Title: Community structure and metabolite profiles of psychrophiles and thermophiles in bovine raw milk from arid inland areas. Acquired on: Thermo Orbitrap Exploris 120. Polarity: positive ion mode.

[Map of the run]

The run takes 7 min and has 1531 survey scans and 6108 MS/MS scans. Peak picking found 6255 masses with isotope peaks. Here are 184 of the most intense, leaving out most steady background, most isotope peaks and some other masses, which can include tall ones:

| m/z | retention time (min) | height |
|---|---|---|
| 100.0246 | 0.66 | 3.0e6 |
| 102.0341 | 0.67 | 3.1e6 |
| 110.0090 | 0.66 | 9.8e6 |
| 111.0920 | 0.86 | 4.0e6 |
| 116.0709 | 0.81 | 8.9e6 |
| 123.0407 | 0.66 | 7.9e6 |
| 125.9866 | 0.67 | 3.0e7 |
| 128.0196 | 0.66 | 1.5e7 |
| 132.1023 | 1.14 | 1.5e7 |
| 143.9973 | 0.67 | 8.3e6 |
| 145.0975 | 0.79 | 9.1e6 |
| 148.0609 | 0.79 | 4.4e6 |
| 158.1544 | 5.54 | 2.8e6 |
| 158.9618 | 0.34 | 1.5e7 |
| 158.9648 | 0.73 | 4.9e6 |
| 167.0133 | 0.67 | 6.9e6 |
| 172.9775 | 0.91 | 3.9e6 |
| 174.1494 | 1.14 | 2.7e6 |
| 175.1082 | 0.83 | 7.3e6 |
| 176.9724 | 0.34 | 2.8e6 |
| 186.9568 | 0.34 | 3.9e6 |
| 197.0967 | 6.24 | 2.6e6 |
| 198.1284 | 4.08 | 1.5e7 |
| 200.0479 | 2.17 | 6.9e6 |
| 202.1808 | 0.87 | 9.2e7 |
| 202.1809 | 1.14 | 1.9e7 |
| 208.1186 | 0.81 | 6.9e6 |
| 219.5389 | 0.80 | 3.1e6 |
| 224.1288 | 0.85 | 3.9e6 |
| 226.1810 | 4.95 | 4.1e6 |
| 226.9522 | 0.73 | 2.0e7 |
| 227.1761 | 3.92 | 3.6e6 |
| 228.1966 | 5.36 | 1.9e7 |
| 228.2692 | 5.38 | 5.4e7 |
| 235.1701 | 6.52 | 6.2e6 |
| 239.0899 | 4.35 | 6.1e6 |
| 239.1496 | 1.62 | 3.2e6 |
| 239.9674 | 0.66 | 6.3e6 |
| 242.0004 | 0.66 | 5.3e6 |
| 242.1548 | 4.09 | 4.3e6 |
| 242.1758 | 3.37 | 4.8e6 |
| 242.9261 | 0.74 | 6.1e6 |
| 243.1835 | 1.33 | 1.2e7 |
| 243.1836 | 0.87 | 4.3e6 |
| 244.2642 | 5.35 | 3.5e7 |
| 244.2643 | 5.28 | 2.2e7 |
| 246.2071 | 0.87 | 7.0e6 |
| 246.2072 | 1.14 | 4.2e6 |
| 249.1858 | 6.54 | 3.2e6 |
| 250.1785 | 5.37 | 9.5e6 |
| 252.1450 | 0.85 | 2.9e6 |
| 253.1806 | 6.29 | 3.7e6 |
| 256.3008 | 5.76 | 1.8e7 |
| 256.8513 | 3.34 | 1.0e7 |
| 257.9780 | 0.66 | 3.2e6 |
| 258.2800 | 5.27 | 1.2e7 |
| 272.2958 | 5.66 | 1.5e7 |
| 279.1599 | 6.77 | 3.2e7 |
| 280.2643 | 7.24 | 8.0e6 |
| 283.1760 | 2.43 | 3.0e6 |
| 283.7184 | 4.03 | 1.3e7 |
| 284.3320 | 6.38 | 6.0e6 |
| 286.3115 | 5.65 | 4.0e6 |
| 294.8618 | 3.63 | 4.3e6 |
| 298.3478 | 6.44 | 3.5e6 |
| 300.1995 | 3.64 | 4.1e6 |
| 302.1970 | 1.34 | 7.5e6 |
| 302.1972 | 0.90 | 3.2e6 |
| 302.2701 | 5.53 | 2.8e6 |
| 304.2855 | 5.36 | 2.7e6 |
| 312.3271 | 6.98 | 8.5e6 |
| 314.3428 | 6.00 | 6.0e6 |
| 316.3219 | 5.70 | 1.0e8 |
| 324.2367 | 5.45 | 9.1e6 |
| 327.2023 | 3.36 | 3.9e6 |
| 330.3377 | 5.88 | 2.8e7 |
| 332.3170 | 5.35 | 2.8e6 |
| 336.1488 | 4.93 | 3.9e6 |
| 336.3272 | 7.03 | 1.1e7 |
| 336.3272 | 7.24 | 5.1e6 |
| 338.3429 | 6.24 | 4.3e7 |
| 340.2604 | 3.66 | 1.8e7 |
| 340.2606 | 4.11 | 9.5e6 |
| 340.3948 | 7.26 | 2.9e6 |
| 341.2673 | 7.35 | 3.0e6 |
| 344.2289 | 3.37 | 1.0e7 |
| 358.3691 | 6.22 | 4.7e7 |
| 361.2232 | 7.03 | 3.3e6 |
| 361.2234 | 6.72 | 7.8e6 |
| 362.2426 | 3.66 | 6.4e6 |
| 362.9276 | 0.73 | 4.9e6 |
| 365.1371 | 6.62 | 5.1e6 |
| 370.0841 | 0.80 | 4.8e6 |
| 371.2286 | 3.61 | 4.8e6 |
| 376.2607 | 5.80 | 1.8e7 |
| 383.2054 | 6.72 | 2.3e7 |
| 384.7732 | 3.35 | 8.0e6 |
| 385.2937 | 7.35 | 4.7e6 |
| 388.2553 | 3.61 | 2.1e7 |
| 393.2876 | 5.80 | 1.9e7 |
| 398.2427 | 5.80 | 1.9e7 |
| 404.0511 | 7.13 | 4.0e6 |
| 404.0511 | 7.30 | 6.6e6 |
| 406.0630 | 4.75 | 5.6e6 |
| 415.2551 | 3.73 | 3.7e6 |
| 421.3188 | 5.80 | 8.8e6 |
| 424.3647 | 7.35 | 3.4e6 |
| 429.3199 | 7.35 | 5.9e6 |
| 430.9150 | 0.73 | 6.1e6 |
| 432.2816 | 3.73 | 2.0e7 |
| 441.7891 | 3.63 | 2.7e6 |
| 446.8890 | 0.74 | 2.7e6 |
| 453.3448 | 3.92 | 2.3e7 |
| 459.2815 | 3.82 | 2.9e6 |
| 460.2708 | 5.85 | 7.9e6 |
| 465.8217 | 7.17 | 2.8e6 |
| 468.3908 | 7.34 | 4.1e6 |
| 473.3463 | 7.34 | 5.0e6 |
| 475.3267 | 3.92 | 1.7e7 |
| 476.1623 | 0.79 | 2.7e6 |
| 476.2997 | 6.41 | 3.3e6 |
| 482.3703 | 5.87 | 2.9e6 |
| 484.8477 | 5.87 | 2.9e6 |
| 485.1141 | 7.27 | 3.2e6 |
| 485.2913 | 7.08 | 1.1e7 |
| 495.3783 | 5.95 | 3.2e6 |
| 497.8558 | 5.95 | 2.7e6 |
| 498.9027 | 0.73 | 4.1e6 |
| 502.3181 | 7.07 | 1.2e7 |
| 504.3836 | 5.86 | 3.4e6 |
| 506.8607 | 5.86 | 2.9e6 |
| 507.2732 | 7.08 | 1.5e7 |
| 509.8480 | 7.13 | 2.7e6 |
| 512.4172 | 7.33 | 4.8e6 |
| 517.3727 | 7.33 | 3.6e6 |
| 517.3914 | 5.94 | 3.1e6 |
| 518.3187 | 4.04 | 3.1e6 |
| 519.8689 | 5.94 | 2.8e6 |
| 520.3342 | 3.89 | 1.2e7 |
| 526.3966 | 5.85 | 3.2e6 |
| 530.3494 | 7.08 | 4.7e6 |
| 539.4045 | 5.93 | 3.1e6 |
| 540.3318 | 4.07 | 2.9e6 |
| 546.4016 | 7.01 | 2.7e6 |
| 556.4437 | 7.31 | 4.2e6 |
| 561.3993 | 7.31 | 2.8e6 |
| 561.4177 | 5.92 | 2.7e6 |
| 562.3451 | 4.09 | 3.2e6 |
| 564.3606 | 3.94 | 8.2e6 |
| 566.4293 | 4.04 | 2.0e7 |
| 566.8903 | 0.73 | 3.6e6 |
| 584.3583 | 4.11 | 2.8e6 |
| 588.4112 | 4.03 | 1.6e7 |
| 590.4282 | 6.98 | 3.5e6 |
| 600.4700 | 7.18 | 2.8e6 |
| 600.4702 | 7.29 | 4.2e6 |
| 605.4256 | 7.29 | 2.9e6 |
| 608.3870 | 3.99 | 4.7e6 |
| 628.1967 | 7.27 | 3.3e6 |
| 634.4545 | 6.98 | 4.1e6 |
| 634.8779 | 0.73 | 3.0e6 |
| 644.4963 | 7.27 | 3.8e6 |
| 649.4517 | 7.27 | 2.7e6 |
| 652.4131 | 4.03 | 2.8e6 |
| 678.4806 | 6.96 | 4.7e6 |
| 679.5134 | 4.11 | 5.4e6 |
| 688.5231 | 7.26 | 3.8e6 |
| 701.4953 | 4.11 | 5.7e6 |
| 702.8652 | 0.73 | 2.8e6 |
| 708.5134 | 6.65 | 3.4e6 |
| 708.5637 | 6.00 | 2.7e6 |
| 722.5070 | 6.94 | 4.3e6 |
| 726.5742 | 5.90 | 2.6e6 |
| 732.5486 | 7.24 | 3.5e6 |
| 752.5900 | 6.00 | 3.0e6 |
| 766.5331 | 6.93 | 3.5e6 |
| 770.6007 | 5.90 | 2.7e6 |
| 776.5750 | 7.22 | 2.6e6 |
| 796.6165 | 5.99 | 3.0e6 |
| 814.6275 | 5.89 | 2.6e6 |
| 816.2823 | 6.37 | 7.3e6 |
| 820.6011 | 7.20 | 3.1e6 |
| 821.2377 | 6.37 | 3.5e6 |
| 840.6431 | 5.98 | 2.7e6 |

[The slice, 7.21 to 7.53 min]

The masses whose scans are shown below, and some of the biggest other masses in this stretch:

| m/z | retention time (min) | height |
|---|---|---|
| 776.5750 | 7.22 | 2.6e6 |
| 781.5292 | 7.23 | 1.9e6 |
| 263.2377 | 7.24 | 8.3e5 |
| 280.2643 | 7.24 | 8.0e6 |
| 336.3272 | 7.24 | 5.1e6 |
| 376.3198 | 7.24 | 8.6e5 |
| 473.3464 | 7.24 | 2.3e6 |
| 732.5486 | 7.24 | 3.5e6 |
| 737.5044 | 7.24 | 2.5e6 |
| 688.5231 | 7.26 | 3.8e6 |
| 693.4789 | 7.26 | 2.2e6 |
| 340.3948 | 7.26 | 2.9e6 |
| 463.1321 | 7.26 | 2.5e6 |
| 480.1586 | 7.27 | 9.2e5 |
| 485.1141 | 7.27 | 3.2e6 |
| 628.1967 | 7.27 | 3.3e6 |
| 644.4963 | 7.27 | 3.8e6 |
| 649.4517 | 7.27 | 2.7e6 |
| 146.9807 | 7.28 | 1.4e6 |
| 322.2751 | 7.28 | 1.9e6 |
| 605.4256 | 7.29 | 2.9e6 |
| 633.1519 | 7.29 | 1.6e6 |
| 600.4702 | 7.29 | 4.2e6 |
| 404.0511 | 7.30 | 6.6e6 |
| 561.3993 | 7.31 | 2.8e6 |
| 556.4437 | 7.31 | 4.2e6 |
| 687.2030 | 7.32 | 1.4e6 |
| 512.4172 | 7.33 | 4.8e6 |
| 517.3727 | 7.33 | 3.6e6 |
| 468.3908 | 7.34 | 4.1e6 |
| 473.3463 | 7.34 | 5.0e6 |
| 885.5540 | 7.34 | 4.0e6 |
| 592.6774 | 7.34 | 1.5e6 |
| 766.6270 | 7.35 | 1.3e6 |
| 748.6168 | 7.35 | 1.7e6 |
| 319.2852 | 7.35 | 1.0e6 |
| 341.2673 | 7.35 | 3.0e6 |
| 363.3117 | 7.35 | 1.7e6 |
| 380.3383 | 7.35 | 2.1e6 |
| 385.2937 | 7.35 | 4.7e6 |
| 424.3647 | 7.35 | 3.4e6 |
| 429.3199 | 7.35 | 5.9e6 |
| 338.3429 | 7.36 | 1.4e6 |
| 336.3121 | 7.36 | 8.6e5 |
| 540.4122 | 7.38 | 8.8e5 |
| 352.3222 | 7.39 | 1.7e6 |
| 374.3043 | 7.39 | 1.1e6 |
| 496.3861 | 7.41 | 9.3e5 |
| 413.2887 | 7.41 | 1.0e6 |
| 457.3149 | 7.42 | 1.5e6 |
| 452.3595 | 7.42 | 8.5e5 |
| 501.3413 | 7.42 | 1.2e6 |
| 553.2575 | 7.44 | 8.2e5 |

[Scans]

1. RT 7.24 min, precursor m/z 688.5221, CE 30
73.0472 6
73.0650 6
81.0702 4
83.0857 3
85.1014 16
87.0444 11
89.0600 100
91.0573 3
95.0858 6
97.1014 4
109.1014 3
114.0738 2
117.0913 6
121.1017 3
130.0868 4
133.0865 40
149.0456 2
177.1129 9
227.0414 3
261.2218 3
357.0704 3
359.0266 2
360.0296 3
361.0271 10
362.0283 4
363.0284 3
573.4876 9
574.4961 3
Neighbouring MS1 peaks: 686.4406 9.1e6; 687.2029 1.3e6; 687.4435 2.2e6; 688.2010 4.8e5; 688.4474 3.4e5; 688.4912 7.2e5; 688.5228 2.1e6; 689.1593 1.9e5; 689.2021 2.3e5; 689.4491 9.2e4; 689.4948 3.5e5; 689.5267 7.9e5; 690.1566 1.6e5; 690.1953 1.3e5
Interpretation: Likely formula C34H70O12 ([M+NH4]+, ion C34H74NO12+). Class: Organooxygen compounds.
Chance of each structure for C34H70O12 [M+NH4]+: 50% CCCCCCCCCCCCOCCOCCOCCOCCOCCOCCOCCOCCOCCOCCOCCO; 50% other

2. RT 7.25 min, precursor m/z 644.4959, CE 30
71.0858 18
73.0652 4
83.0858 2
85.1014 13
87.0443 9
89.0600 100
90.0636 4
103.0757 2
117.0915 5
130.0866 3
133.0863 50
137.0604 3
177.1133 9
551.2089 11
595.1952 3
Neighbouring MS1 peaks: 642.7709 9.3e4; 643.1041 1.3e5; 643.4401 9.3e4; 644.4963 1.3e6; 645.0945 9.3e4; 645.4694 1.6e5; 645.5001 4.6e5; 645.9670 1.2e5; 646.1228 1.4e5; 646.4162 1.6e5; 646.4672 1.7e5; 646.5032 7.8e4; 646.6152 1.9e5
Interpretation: [M+NH4]+ of C32H66O11; a weak lead is CCCCCCCCCCCCOCCOCCOCCOCCOCCOCCOCCOCCOCCOCCO or something close to it. Class: Organooxygen compounds.

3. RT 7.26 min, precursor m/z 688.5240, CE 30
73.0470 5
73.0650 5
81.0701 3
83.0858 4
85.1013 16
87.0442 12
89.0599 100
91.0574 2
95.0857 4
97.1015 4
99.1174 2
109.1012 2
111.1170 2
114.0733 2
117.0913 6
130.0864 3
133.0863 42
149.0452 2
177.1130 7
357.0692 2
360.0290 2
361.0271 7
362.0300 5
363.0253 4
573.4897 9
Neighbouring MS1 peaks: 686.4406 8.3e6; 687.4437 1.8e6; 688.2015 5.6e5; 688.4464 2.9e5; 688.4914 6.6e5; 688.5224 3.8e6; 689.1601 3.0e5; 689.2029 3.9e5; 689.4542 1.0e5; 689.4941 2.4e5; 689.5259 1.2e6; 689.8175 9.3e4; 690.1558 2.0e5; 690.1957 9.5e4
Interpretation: Likely formula C34H70O12 ([M+NH4]+, ion C34H74NO12+). Class: Organooxygen compounds.
Chance of each structure for C34H70O12 [M+NH4]+: 50% CCCCCCCCCCCCOCCOCCOCCOCCOCCOCCOCCOCCOCCOCCOCCO; 50% other

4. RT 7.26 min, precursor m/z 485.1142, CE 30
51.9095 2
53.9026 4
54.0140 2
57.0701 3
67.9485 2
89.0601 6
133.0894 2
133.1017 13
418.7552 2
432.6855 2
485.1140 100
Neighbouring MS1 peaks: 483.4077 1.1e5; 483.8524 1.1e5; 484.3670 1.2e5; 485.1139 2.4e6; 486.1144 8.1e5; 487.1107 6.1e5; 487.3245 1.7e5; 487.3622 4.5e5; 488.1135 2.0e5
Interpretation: Fragments with one fitting formula: 133.1017 C10H13+, 89.0601 C4H9O2+, 57.0701 C4H9+. Possible markers: 89.0601 (polyethylene glycol unit).

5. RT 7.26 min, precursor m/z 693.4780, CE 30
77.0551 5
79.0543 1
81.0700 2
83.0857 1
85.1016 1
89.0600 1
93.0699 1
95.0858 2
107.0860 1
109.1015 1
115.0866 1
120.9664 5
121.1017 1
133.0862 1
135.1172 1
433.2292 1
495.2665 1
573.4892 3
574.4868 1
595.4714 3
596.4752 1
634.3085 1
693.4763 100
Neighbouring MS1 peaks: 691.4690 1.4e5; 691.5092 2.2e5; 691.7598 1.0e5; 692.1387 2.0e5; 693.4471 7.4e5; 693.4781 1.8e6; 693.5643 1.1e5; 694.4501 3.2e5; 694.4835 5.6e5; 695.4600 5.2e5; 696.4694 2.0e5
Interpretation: Comes out with scan 1, and the two masses fit one molecule, C34H70O12, as [M+NH4]+ there and [M+Na]+ here. The ion is then C34H70NaO12+.

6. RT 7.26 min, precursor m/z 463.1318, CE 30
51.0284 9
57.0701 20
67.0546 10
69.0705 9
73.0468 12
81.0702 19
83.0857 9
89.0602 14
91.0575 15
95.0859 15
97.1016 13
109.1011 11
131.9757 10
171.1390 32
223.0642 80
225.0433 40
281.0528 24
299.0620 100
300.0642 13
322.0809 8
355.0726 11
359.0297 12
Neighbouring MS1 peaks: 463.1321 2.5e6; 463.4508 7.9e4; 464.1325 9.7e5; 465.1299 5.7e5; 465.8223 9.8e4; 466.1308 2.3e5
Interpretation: Fragments with one fitting formula: 171.1390 C10H19O2+, 95.0859 C7H11+, 89.0602 C4H9O2+, 81.0702 C6H9+, 57.0701 C4H9+.

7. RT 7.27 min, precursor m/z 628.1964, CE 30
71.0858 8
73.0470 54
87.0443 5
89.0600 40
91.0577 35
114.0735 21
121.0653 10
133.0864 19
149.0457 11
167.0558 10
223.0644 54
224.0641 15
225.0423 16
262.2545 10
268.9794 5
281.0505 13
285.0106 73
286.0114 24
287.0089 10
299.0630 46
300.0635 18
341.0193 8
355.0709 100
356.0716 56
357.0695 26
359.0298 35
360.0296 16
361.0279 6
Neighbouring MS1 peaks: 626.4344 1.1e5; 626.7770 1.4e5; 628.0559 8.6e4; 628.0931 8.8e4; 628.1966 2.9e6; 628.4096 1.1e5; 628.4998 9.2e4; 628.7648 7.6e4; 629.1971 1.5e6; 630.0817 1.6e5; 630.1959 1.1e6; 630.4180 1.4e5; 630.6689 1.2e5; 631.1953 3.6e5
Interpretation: Fragments with one fitting formula: 133.0864 C6H13O3+, 121.0653 C8H9O+, 89.0600 C4H9O2+, 87.0443 C4H7O2+, 71.0858 C5H11+. Possible markers: 133.0864 (polyethylene glycol unit), 89.0600 (polyethylene glycol unit).

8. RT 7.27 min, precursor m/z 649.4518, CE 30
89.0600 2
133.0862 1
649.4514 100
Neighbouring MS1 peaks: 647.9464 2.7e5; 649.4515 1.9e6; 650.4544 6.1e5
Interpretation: Comes out with scan 2, and the two masses fit one molecule, C32H66O11, as [M+NH4]+ there and [M+Na]+ here. So this ion is probably C32H66NaO11+.

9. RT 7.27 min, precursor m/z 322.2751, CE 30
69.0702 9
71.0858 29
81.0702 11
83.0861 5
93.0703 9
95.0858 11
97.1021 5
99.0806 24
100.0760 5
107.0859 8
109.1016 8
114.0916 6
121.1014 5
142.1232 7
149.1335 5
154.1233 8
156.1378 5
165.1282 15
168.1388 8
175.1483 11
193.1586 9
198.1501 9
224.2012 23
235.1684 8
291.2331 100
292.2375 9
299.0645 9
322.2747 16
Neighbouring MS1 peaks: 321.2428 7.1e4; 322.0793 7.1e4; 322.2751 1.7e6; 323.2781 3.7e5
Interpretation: Likely formula C20H35NO2 ([M+H]+, ion C20H36NO2+). Class: Fatty Acyls.
Chance of each structure for C20H35NO2 [M+H]+: 10% CCCCCc1cc(C)c(CCCCCCCCC(=O)NC)o1 (in silico); 90% other

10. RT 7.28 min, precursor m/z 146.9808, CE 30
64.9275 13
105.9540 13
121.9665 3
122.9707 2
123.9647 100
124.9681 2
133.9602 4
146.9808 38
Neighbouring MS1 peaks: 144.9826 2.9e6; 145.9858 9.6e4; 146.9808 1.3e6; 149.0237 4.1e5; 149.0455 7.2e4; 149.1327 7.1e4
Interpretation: Probably not a sample metabolite as such: magnesium adduct ion, MgC2H4N2O2Cl+.

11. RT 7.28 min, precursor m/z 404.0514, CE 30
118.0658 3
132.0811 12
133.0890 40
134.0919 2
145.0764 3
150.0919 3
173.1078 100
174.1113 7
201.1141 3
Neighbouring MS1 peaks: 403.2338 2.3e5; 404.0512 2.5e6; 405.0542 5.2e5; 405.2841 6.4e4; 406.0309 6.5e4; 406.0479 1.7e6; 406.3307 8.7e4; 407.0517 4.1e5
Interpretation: Fragments with one fitting formula: 173.1078 C11H13N2+, 132.0811 C9H10N+.

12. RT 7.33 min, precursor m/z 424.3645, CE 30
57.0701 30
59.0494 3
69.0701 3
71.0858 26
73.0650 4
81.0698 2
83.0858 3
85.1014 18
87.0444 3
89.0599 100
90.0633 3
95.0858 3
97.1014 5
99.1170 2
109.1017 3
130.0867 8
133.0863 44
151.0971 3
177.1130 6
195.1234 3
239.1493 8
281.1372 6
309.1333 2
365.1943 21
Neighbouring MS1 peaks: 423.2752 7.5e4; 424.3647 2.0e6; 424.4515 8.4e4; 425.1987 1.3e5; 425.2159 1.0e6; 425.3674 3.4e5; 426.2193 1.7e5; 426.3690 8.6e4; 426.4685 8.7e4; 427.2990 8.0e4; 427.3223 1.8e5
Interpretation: [M+NH4]+ of C22H46O6; a weak lead is Laureth-5, CCCCCCCCCCCCOCCOCCOCCOCCOCCO or something close to it. Class: Organooxygen compounds.

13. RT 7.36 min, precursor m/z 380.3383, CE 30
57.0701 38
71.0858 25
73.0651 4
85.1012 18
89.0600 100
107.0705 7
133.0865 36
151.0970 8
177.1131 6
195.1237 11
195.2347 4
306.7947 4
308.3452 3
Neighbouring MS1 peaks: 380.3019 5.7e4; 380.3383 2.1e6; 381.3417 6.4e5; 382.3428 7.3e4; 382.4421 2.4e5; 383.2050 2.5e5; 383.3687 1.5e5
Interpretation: [M+NH4]+ of C20H42O5; probably 3,6,9,12-Tetraoxatetracosan-1-ol, CCCCCCCCCCCCOCCOCCOCCOCCO or a near isomer. Class: Organooxygen compounds.

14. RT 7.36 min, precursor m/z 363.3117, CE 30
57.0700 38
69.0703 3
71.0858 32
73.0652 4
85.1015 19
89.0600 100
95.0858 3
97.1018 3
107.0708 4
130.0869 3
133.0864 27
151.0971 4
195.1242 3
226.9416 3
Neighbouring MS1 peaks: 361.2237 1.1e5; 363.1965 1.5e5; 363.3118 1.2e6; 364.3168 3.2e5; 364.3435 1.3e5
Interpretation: Appears at about the same time as scan 13, and together they fit one molecule, C20H42O5, as [M+NH4]+ there and [M+H]+ here. Level 3: C20H42O5 | [M+H]+ | 3,6,9,12-Tetraoxatetracosan-1-ol or isomer | CCCCCCCCCCCCOCCOCCOCCOCCO The spectrum does not place double bonds or branches.

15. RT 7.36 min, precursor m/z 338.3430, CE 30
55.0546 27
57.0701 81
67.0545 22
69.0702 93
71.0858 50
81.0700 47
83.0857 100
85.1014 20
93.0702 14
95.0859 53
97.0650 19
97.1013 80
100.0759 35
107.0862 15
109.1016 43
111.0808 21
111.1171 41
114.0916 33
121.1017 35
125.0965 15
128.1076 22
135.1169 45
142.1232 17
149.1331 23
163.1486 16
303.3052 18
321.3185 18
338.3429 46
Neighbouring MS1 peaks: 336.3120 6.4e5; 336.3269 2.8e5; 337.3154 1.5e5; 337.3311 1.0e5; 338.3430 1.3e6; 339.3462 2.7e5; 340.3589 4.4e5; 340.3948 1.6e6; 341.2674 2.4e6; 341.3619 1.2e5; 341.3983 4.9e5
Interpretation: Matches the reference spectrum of FA 22:1 amide: C22H43NO, ion [M+H]+. Compound class: fatty acid amide.

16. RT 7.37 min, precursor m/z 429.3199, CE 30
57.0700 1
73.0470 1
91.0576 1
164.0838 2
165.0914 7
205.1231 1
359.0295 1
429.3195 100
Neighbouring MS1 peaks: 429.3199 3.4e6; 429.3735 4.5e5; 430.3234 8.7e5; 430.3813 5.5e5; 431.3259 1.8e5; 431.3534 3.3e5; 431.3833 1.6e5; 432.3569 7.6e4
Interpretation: Comes out with scan 12, and the two masses fit one molecule, C22H46O6, as [M+NH4]+ there and [M+Na]+ here. From this scan alone: Likely siloxane background ion. This scan alone may not settle the call.

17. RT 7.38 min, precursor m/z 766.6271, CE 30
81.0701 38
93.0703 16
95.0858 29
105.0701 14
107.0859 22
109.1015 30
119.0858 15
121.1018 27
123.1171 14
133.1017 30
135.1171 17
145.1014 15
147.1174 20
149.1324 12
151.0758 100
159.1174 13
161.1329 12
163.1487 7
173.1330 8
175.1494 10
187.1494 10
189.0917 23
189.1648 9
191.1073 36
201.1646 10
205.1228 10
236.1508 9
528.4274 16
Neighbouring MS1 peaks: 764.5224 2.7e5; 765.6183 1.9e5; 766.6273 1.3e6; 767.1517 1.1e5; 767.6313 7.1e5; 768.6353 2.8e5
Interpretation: Fragments with one fitting formula: 151.0758 C9H11O2+, 133.1017 C10H13+, 109.1015 C8H13+, 95.0858 C7H11+, 81.0701 C6H9+.

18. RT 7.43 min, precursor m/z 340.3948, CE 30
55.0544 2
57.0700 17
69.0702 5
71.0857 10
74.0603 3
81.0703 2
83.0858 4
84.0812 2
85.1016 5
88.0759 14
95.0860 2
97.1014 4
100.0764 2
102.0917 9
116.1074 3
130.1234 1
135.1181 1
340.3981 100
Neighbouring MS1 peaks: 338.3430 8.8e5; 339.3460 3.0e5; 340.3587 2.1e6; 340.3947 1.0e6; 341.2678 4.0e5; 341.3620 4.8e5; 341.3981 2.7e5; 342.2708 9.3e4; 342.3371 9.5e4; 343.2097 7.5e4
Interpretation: Ion formula C23H50N+; adduct and structure open. Class: Organonitrogen compounds. This scan alone may not settle the call. The spectrum may be mixed.

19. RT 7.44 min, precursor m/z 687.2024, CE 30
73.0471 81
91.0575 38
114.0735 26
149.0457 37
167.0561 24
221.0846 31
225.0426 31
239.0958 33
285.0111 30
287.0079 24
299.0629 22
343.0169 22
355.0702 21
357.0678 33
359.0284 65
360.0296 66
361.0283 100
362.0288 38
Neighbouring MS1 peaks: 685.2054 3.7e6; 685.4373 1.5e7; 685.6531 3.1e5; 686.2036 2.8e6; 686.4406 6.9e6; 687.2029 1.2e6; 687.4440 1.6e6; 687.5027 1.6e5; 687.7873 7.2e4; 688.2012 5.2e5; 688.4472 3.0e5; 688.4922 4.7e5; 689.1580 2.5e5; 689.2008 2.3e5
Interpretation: Likely siloxane background ion. The spectrum may be mixed.

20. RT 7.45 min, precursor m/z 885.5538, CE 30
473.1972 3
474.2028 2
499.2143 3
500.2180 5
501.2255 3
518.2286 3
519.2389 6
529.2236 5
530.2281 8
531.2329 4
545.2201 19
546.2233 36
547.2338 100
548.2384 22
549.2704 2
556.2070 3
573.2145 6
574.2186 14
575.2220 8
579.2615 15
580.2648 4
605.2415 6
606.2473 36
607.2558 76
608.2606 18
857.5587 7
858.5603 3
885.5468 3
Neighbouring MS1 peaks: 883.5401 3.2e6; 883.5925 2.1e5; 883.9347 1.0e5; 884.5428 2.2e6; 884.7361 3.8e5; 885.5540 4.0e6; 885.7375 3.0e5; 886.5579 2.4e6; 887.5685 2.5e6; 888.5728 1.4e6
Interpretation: Best ion formula, uncertain: C55H73N4O6+.

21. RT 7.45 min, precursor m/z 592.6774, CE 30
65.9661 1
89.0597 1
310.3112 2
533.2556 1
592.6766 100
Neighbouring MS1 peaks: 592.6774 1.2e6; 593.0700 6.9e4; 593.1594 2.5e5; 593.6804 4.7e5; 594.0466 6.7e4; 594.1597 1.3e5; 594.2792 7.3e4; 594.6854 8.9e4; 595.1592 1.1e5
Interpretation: Likely siloxane background ion. This scan alone may not settle the call.

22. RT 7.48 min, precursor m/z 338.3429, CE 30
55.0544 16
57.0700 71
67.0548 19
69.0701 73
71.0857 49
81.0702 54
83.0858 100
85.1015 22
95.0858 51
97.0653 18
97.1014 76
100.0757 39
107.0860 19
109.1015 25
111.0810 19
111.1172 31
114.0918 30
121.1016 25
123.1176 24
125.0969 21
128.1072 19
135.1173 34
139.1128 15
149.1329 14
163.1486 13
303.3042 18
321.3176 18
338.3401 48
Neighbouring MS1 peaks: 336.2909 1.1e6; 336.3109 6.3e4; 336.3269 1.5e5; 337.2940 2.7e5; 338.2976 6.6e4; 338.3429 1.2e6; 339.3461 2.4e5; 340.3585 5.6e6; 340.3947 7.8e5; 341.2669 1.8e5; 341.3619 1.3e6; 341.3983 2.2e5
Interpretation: Lipid FA 22:1 amide (C22H43NO, [M+H]+), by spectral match. Class: fatty acid amide.

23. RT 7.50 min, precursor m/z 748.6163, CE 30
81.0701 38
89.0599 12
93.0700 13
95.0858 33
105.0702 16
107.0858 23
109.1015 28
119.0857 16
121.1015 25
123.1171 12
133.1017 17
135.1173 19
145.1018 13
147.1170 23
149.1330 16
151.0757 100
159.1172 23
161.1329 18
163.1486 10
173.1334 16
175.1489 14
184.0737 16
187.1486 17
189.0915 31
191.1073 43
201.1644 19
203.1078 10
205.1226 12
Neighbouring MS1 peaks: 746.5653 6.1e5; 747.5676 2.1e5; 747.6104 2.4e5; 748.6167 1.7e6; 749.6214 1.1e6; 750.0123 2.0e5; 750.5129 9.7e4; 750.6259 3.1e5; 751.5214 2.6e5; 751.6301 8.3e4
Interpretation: Fragments with one fitting formula: 151.0757 C9H11O2+, 121.1015 C9H13+, 109.1015 C8H13+, 95.0858 C7H11+, 81.0701 C6H9+.

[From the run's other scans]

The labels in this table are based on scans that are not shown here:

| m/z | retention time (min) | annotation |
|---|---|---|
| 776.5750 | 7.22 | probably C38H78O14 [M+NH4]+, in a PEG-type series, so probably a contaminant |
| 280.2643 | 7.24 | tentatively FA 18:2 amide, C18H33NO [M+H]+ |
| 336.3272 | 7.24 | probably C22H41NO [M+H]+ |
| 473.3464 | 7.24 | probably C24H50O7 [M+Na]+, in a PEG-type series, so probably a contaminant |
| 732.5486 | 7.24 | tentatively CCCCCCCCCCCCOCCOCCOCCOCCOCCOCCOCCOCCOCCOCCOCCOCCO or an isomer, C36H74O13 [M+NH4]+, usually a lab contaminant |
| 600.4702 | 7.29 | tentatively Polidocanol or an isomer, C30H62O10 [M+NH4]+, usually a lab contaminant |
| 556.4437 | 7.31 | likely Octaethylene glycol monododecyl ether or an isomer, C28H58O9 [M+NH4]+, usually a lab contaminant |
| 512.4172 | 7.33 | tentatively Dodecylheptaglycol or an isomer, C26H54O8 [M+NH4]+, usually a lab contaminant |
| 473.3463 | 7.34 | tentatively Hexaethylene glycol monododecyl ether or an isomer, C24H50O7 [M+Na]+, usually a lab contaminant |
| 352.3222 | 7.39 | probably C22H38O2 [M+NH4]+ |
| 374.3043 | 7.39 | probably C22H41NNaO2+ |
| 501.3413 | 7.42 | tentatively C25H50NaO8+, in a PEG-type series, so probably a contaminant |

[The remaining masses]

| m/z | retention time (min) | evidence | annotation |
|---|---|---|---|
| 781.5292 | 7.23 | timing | probably [M+Na]+ of the molecule that gives 776.5750 (C38H78O14), in a PEG-type series, so probably a contaminant |
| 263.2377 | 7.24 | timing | probably [M+H-NH3]+ of the molecule that gives 280.2643 (tentatively FA 18:2 amide) |
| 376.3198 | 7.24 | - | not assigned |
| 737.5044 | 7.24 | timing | probably [M+Na]+ of the molecule that gives 732.5486 (C36H74O13), usually a lab contaminant |
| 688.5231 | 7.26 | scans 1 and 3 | probably C34H70O12 [M+NH4]+, in a PEG-type series, so probably a contaminant |
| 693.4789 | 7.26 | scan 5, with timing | probably [M+Na]+ of the molecule that gives 688.5231 (C34H70O12), in a PEG-type series, so probably a contaminant |
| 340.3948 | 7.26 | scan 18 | probably C23H50N+ (the spectrum may be mixed) |
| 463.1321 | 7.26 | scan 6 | not assigned |
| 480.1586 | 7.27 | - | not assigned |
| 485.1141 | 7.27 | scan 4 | not assigned |
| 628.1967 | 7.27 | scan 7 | not assigned |
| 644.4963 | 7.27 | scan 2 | tentatively CCCCCCCCCCCCOCCOCCOCCOCCOCCOCCOCCOCCOCCOCCO or an isomer, C32H66O11 [M+NH4]+, usually a lab contaminant |
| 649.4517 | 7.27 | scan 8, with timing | probably [M+Na]+ of the molecule that gives 644.4963 (tentatively CCCCCCCCCCCCOCCOCCOCCOCCOCCOCCOCCOCCOCCOCCO or an isomer), usually a lab contaminant |
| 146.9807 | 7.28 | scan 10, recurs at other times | probably a magnesium adduct ion (perhaps background, or a peak's tail) |
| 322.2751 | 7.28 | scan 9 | probably C20H35NO2 [M+H]+ |
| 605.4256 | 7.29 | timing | probably [M+Na]+ of the molecule that gives 600.4702 (tentatively Polidocanol or an isomer), usually a lab contaminant |
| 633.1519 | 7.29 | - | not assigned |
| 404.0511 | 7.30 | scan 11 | not assigned |
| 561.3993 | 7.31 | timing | probably [M+Na]+ of the molecule that gives 556.4437 (likely Octaethylene glycol monododecyl ether or an isomer), usually a lab contaminant |
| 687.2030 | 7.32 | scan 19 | probably a siloxane background ion |
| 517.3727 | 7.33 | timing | probably [M+Na]+ of the molecule that gives 512.4172 (tentatively Dodecylheptaglycol or an isomer), usually a lab contaminant |
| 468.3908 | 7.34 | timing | probably [M+NH4]+ of the molecule that gives 473.3463 (tentatively Hexaethylene glycol monododecyl ether or an isomer), usually a lab contaminant |
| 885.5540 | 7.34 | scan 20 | tentatively C55H73N4O6+ |
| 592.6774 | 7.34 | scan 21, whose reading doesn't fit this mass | not assigned |
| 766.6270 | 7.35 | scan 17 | not assigned |
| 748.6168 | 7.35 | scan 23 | not assigned |
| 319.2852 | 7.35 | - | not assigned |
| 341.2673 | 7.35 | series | likely a PEG-type polymer or detergent, in a series 44.026 Da apart in neutral mass |
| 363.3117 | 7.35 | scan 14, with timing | probably [M+H]+ of the molecule that gives 380.3383 (likely 3,6,9,12-Tetraoxatetracosan-1-ol or an isomer), usually a lab contaminant |
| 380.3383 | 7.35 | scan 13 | likely 3,6,9,12-Tetraoxatetracosan-1-ol or an isomer, C20H42O5 [M+NH4]+, usually a lab contaminant |
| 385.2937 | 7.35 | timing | probably [M+Na]+ of the molecule that gives 380.3383 (likely 3,6,9,12-Tetraoxatetracosan-1-ol or an isomer), usually a lab contaminant |
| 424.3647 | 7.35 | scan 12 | tentatively Laureth-5 or an isomer, C22H46O6 [M+NH4]+, usually a lab contaminant |
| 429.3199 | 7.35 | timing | probably [M+Na]+ of the molecule that gives 424.3647 (tentatively Laureth-5 or an isomer), usually a lab contaminant |
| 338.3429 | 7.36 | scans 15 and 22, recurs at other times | putatively FA 22:1 amide, C22H43NO [M+H]+, usually a lab contaminant (perhaps background, or a peak's tail) |
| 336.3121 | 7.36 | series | likely a PEG-type polymer or detergent, in a series 44.026 Da apart in neutral mass |
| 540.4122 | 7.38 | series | likely a PEG-type polymer or detergent, in a series 44.026 Da apart in neutral mass |
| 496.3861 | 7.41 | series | likely a PEG-type polymer or detergent, in a series 44.026 Da apart in neutral mass |
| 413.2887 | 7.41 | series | likely a PEG-type polymer or detergent, in a series 44.026 Da apart in neutral mass |
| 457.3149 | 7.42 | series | likely a PEG-type polymer or detergent, in a series 44.026 Da apart in neutral mass |
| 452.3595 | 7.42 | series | likely a PEG-type polymer or detergent, in a series 44.026 Da apart in neutral mass |
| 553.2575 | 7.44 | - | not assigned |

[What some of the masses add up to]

- At 7.22 min, 2 masses probably come from one molecule, C38H78O14, in a PEG-type series, so probably a contaminant: 776.5750 [M+NH4]+ and 781.5292 [M+Na]+.
- At 7.24 min, 2 masses probably come from one molecule, tentatively FA 18:2 amide (C18H33NO): 280.2643 [M+H]+ and 263.2377 [M+H-NH3]+.
- At 7.24 min, 2 masses probably come from one molecule, tentatively CCCCCCCCCCCCOCCOCCOCCOCCOCCOCCOCCOCCOCCOCCOCCOCCO or an isomer (C36H74O13), usually a lab contaminant: 732.5486 [M+NH4]+ and 737.5044 [M+Na]+.
- At 7.26 min, 2 masses probably come from one molecule, C34H70O12, in a PEG-type series, so probably a contaminant: 688.5231 [M+NH4]+ and 693.4789 [M+Na]+.
- At 7.27 min, 2 masses probably come from one molecule, tentatively CCCCCCCCCCCCOCCOCCOCCOCCOCCOCCOCCOCCOCCOCCO or an isomer (C32H66O11), usually a lab contaminant: 644.4963 [M+NH4]+ and 649.4517 [M+Na]+.
- At 7.29 min, 2 masses probably come from one molecule, tentatively Polidocanol or an isomer (C30H62O10), usually a lab contaminant: 600.4702 [M+NH4]+ and 605.4256 [M+Na]+.
- At 7.31 min, 2 masses probably come from one molecule, likely Octaethylene glycol monododecyl ether or an isomer (C28H58O9), usually a lab contaminant: 556.4437 [M+NH4]+ and 561.3993 [M+Na]+.
- At 7.33 min, 2 masses probably come from one molecule, tentatively Dodecylheptaglycol or an isomer (C26H54O8), usually a lab contaminant: 512.4172 [M+NH4]+ and 517.3727 [M+Na]+.
- At 7.34 min, 2 masses probably come from one molecule, tentatively Hexaethylene glycol monododecyl ether or an isomer (C24H50O7), usually a lab contaminant: 473.3463 [M+Na]+ and 468.3908 [M+NH4]+.
- At 7.35 min, 3 masses probably come from one molecule, likely 3,6,9,12-Tetraoxatetracosan-1-ol or an isomer (C20H42O5), usually a lab contaminant: 380.3383 [M+NH4]+, 363.3117 [M+H]+ and 385.2937 [M+Na]+.
- At 7.35 min, 2 masses probably come from one molecule, tentatively Laureth-5 or an isomer (C22H46O6), usually a lab contaminant: 424.3647 [M+NH4]+ and 429.3199 [M+Na]+.